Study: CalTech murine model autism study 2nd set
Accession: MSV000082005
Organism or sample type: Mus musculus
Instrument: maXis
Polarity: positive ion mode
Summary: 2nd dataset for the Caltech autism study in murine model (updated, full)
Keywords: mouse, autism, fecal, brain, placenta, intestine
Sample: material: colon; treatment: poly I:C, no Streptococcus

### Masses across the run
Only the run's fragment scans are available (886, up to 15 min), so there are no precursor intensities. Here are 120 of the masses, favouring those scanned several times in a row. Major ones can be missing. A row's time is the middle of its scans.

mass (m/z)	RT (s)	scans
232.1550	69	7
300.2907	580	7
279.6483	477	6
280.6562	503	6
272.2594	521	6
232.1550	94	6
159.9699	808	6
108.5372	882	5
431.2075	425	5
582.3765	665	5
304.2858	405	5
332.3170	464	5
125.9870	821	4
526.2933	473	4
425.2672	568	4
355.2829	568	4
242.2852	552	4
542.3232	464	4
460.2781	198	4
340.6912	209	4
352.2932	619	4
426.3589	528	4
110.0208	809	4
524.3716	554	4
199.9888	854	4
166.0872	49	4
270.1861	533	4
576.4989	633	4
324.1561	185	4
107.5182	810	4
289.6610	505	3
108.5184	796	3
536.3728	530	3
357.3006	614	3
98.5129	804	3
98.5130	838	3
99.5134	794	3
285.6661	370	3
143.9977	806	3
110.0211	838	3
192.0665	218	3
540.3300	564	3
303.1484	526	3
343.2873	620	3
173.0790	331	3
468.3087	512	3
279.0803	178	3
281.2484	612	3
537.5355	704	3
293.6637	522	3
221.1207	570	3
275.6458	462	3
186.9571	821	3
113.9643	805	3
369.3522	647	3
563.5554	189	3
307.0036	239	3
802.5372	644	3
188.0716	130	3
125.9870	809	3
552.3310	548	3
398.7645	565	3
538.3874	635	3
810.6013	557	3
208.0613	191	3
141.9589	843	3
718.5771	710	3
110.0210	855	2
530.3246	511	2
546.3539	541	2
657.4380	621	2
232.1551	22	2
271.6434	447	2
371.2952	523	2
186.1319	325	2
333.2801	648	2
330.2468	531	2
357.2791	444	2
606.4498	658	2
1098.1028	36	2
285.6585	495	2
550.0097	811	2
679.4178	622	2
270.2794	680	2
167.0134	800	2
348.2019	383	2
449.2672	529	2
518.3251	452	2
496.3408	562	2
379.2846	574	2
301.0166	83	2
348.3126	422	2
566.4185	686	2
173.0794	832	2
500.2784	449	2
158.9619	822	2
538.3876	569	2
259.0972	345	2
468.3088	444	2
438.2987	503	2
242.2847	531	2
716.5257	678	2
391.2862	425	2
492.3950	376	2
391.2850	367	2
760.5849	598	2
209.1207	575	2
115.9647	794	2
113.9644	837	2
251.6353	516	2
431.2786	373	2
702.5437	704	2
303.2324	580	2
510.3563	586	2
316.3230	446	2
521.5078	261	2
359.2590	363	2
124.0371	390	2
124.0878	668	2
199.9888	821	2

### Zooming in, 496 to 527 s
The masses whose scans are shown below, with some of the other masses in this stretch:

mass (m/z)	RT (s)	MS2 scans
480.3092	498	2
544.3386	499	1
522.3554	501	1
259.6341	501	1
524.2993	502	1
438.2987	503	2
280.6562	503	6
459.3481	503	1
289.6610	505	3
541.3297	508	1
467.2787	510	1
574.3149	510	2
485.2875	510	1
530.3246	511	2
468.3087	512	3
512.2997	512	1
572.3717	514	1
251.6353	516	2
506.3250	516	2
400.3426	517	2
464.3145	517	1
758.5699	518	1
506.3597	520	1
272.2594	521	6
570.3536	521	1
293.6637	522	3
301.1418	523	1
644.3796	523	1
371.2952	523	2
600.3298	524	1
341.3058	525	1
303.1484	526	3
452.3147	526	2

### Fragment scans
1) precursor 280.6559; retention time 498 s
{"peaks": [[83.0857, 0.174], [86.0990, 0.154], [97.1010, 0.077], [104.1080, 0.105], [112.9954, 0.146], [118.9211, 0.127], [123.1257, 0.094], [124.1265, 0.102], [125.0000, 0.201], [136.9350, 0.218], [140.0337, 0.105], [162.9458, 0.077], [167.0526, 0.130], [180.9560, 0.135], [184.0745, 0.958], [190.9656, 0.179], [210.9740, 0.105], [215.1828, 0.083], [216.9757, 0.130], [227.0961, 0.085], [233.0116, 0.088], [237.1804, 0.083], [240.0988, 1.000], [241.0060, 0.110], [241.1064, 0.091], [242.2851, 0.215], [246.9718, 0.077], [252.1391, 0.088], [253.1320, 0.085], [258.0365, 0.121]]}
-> Reads as inorganic or metal-containing ion. This scan alone may not settle the call. (p = 0.78)

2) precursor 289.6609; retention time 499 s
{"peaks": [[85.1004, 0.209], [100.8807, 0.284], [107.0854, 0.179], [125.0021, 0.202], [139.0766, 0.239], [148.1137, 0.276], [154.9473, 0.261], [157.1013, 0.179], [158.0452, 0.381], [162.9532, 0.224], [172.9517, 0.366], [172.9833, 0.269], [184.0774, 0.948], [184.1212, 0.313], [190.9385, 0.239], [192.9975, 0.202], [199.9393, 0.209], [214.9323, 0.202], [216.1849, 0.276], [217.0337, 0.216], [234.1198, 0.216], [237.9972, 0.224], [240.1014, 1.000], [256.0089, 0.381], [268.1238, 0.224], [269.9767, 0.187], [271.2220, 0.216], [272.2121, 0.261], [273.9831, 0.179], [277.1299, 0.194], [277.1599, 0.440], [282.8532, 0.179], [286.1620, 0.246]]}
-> Unknown.

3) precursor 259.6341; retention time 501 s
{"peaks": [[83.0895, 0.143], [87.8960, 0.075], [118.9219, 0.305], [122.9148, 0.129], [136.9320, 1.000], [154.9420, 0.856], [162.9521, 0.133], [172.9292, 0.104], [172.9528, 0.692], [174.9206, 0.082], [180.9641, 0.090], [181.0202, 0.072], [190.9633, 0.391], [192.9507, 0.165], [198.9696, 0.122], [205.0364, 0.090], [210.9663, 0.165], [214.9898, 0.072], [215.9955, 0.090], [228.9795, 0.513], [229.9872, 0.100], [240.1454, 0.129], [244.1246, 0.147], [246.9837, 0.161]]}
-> Reads as inorganic or metal-containing ion. (p = 0.80)

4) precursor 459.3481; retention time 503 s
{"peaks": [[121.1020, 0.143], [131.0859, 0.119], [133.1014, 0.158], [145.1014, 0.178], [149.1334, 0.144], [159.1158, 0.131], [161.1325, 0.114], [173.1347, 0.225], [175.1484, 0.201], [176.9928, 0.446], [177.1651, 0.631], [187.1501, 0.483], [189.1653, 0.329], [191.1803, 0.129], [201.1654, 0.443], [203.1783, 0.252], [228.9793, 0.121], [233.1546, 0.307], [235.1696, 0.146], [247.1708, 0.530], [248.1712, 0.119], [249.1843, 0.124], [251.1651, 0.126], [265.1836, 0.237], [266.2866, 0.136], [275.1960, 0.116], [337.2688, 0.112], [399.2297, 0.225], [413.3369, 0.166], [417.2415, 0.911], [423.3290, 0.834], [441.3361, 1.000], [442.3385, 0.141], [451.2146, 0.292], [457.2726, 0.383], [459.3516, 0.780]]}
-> Ion formula probably C29H47O4+.

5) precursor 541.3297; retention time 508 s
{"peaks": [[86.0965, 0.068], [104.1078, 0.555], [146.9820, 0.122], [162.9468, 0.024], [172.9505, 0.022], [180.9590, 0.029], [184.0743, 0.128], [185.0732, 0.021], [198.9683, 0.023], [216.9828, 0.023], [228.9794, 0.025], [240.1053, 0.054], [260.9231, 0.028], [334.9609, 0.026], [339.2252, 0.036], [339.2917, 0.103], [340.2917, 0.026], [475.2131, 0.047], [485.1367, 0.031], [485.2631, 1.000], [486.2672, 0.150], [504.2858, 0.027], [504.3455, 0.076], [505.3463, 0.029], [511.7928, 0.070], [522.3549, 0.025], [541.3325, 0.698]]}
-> Small ions: 104.1078 C5H14NO+, 86.0965 C5H12N+.

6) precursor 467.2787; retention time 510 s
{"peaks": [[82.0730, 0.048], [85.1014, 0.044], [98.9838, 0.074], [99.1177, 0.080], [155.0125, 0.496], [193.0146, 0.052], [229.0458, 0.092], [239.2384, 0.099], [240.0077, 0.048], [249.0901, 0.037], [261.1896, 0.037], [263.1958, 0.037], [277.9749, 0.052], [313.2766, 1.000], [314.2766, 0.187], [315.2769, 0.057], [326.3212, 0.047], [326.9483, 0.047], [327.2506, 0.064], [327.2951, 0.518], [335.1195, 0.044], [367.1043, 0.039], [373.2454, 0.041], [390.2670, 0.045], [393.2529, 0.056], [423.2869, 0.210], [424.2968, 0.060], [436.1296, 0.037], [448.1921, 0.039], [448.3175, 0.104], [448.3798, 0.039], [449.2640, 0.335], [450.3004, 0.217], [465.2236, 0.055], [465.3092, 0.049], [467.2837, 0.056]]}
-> Tentatively the lipid LPG 16:0 (C22H45O9P, [M+H-H2O]+).

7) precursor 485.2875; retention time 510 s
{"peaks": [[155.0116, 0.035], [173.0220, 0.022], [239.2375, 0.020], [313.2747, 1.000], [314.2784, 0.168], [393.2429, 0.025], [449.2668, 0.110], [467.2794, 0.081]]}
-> Appears at about the same time as scan 6, and the two masses fit one molecule, C22H45O9P, as [M+H-H2O]+ there and [M+H]+ here. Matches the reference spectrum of LPG 16:0: C22H45O9P, ion [M+H]+.
Annotated peaks:
  155.0116 = C3H8O5P+
  173.0220 = C3H10O6P+
  239.2375 = C16H31O+
  313.2747 = C19H37O3+
  393.2429 = C19H38O6P+
  449.2668 = C22H42O7P+

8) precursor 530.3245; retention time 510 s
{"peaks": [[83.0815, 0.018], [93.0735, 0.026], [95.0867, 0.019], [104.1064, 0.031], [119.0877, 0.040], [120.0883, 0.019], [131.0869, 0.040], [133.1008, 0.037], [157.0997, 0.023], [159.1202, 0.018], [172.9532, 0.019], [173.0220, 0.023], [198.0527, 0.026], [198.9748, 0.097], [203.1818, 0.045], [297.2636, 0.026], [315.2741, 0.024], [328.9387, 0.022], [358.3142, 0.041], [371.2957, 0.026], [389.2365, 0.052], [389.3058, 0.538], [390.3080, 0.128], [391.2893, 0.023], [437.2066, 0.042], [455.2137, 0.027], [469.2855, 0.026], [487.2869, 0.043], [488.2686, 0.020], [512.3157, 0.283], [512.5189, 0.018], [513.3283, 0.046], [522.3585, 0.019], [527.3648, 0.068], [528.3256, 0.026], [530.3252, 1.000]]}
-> Tentatively the lipid LPE 22:4 (C27H48NO7P, [M+H]+). This scan alone may not settle the call. (p = 0.61).
Annotated peaks:
  131.0869 = C10H11+
  133.1008 = C10H13+
  173.0220 = C3H10O6P+
  198.0527 = C5H13NO5P+
  371.2957 = C25H39O2+
  389.3058 = C25H41O3+
  512.3157 = C27H47NO6P+
  530.3252 = C27H49NO7P+ precursor

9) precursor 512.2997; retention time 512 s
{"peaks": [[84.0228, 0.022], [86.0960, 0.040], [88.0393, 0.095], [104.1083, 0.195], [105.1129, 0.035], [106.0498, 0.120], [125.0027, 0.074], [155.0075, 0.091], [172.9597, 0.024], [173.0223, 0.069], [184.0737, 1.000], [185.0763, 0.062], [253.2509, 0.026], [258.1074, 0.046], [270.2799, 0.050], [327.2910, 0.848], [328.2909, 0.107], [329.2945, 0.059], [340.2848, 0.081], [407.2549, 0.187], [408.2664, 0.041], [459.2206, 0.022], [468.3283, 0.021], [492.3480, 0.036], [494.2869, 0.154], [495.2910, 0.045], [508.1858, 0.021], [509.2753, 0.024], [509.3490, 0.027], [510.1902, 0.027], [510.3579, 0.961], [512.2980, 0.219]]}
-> [M+H]+ of LPS 17:0, C23H46NO9P. (p = 0.90).
Annotated peaks:
  86.0960 = C5H12N+
  88.0393 = C3H6NO2+
  104.1083 = C5H14NO+
  106.0498 = C3H8NO3+
  173.0223 = C3H10O6P+
  184.0737 = C5H15NO4P+
  270.2799 = C17H36NO+
  327.2910 = C20H39O3+
  340.2848 = C20H38NO3+
  512.2980 = C23H47NO9P+ precursor

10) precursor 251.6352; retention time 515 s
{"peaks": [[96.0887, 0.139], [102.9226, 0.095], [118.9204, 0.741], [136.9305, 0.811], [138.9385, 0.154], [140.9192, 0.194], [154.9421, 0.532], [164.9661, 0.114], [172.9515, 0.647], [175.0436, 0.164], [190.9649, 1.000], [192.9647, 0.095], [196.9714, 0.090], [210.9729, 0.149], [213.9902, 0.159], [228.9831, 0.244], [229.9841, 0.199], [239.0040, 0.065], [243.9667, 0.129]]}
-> Reads as inorganic or metal-containing ion. (p = 0.80)

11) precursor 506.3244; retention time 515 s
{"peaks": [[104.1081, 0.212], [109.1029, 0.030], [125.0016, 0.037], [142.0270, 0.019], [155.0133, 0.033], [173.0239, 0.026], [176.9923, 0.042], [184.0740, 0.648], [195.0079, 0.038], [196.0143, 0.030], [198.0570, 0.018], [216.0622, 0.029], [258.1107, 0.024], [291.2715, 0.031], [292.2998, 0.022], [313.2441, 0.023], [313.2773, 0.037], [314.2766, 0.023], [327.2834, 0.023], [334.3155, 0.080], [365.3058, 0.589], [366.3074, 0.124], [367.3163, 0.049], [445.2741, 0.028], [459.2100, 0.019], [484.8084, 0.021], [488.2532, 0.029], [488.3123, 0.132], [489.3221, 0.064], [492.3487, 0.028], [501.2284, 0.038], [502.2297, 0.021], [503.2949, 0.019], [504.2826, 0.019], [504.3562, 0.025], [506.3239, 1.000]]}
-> The ion is C25H49NO7P+. This scan alone may not settle the call. (p = 0.98).
Annotated peaks:
  104.1081 = C5H14NO+
  184.0740 = C5H15NO4P+
  365.3058 = C23H41O3+
  445.2741 = C23H42O6P+
  506.3239 = C25H49NO7P+ precursor

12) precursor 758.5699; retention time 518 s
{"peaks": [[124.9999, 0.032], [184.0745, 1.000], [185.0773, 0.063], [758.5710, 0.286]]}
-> Tentatively the lipid PC 34:2 (C42H80NO8P, [M+H]+). (p = 0.54).
Annotated peaks:
  184.0745 = C5H15NO4P+
  758.5710 = C42H81NO8P+ precursor

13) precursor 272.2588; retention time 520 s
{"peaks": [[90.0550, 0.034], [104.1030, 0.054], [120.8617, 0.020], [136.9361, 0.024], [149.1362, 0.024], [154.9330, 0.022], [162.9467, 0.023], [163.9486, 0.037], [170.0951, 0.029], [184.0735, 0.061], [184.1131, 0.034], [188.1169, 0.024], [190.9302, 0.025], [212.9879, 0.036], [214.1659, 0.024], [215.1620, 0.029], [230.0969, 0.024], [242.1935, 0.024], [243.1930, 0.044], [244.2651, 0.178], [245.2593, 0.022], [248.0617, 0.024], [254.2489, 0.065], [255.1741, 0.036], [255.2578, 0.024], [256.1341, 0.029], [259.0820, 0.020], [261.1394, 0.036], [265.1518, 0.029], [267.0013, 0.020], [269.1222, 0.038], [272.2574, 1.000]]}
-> Mass differences fit H2O to 254.2489, CO to 244.2651. Small ions: 90.0550 C3H8NO2+.

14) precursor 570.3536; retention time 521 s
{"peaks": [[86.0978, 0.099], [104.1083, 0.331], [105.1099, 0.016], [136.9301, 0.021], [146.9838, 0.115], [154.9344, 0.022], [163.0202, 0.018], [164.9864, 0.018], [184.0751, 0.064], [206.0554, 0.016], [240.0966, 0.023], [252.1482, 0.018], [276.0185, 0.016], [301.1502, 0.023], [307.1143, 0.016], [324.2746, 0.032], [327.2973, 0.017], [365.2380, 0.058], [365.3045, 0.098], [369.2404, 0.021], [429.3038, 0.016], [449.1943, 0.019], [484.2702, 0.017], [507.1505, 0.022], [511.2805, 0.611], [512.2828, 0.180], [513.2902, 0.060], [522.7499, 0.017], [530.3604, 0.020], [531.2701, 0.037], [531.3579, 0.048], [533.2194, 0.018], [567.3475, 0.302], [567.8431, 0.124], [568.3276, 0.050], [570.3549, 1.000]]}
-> Tentatively the lipid LPC 20:2 (C28H54NO7P, [M+Na]+). This ion alone may not settle the call. (p = 0.67).
Annotated peaks:
  86.0978 = C5H12N+
  104.1083 = C5H14NO+
  365.3045 = C21H42NaO3+
  511.2805 = C25H45NaO7P+
  570.3549 = C28H54NNaO7P+ precursor

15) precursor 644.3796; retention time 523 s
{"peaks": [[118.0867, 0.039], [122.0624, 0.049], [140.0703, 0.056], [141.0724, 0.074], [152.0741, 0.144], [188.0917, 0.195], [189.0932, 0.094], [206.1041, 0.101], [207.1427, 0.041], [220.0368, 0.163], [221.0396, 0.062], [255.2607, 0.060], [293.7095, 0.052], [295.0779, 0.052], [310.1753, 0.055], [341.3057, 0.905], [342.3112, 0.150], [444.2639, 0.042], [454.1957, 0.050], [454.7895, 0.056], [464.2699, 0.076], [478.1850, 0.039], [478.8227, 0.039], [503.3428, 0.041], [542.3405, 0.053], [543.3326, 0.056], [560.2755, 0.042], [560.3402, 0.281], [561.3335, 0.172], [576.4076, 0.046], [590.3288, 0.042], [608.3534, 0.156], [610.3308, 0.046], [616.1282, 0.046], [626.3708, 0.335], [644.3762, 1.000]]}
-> Ion formula probably C29H59NO12P+. This scan alone may not settle the call. (p = 0.78).
Ranked candidates for C29H58NO12P [M+H]+:
  CCCCCCCCCCCCCCCCCC(=O)OCC(O)COP(=O)(O)OCCNCC1(O)OCC(O)C(O)C1O, p=0.14
  CCCCCCCCCCCCCCCCCC(=O)OC(CO)COP(=O)(O)OCCNCC1(O)OCC(O)C(O)C1O, p=0.12
  something else, p=0.74
Annotated peaks:
  118.0867 = C5H12NO2+
  140.0703 = C7H10NO2+
  188.0917 = C8H14NO4+
  206.1041 = C8H16NO5+
  220.0368 = C11H8O5+•
  341.3057 = C21H41O3+
  543.3326 = C25H52O10P+
  626.3708 = C29H57NO11P+
  644.3762 = C29H59NO12P+ precursor

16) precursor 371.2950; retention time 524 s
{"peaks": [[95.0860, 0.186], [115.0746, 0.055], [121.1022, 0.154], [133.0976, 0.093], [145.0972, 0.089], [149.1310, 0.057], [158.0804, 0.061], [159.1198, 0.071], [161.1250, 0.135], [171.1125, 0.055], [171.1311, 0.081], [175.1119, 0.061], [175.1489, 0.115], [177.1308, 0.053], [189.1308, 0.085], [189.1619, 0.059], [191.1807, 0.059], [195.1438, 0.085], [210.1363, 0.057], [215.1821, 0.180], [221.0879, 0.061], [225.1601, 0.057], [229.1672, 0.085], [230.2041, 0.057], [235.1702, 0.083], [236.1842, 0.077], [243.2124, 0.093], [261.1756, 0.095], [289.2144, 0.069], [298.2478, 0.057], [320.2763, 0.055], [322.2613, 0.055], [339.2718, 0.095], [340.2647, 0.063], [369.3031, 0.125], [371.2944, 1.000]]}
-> The ion is C25H39O2+.

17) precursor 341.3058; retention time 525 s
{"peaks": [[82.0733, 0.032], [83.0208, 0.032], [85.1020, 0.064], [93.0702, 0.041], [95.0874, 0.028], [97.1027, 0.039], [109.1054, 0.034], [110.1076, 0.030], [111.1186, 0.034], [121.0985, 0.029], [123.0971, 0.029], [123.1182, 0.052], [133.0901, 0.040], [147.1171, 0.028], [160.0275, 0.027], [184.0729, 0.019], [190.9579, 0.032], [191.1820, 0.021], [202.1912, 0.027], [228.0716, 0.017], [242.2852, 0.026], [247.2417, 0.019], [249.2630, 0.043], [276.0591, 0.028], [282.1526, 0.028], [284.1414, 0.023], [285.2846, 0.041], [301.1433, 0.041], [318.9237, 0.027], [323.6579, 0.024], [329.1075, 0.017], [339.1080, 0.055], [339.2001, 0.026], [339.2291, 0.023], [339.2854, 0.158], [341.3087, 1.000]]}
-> Small ions: 93.0702 C7H9+, 85.1020 C6H13+.

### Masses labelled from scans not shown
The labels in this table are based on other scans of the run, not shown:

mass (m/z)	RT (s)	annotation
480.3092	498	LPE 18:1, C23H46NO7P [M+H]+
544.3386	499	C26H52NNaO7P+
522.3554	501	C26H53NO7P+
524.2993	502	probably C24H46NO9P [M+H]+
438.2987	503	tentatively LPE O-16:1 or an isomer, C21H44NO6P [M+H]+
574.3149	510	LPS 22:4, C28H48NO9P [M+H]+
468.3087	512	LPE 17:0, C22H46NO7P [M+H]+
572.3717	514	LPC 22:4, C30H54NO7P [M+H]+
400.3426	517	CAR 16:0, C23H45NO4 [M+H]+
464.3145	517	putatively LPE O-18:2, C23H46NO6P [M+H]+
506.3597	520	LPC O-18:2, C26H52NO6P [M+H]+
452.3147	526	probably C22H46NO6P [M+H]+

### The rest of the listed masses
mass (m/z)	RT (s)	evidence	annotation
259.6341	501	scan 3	probably an inorganic or metal-containing ion
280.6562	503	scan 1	probably an inorganic or metal-containing ion
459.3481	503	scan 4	tentatively C29H47O4+
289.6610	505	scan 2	unassigned
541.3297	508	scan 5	unassigned
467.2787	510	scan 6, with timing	probably [M+H-H2O]+ of the molecule that gives 485.2875 (putatively LPG 16:0)
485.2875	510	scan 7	putatively LPG 16:0, C22H45O9P [M+H]+
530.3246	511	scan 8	tentatively LPE 22:4, C27H48NO7P [M+H]+
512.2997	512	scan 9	LPS 17:0, C23H46NO9P [M+H]+
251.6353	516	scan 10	probably an inorganic or metal-containing ion
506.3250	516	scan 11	probably C25H49NO7P+
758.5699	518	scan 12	tentatively PC 34:2, C42H80NO8P [M+H]+
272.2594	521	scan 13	unassigned
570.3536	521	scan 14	tentatively LPC 20:2, C28H54NO7P [M+Na]+
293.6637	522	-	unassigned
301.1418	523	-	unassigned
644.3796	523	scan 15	tentatively C29H59NO12P+
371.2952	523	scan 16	probably C25H39O2+
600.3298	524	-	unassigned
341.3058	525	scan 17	unassigned
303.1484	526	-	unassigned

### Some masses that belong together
- At 510 s, 2 masses probably come from one molecule, putatively LPG 16:0 (C22H45O9P): 485.2875 [M+H]+ and 467.2787 [M+H-H2O]+.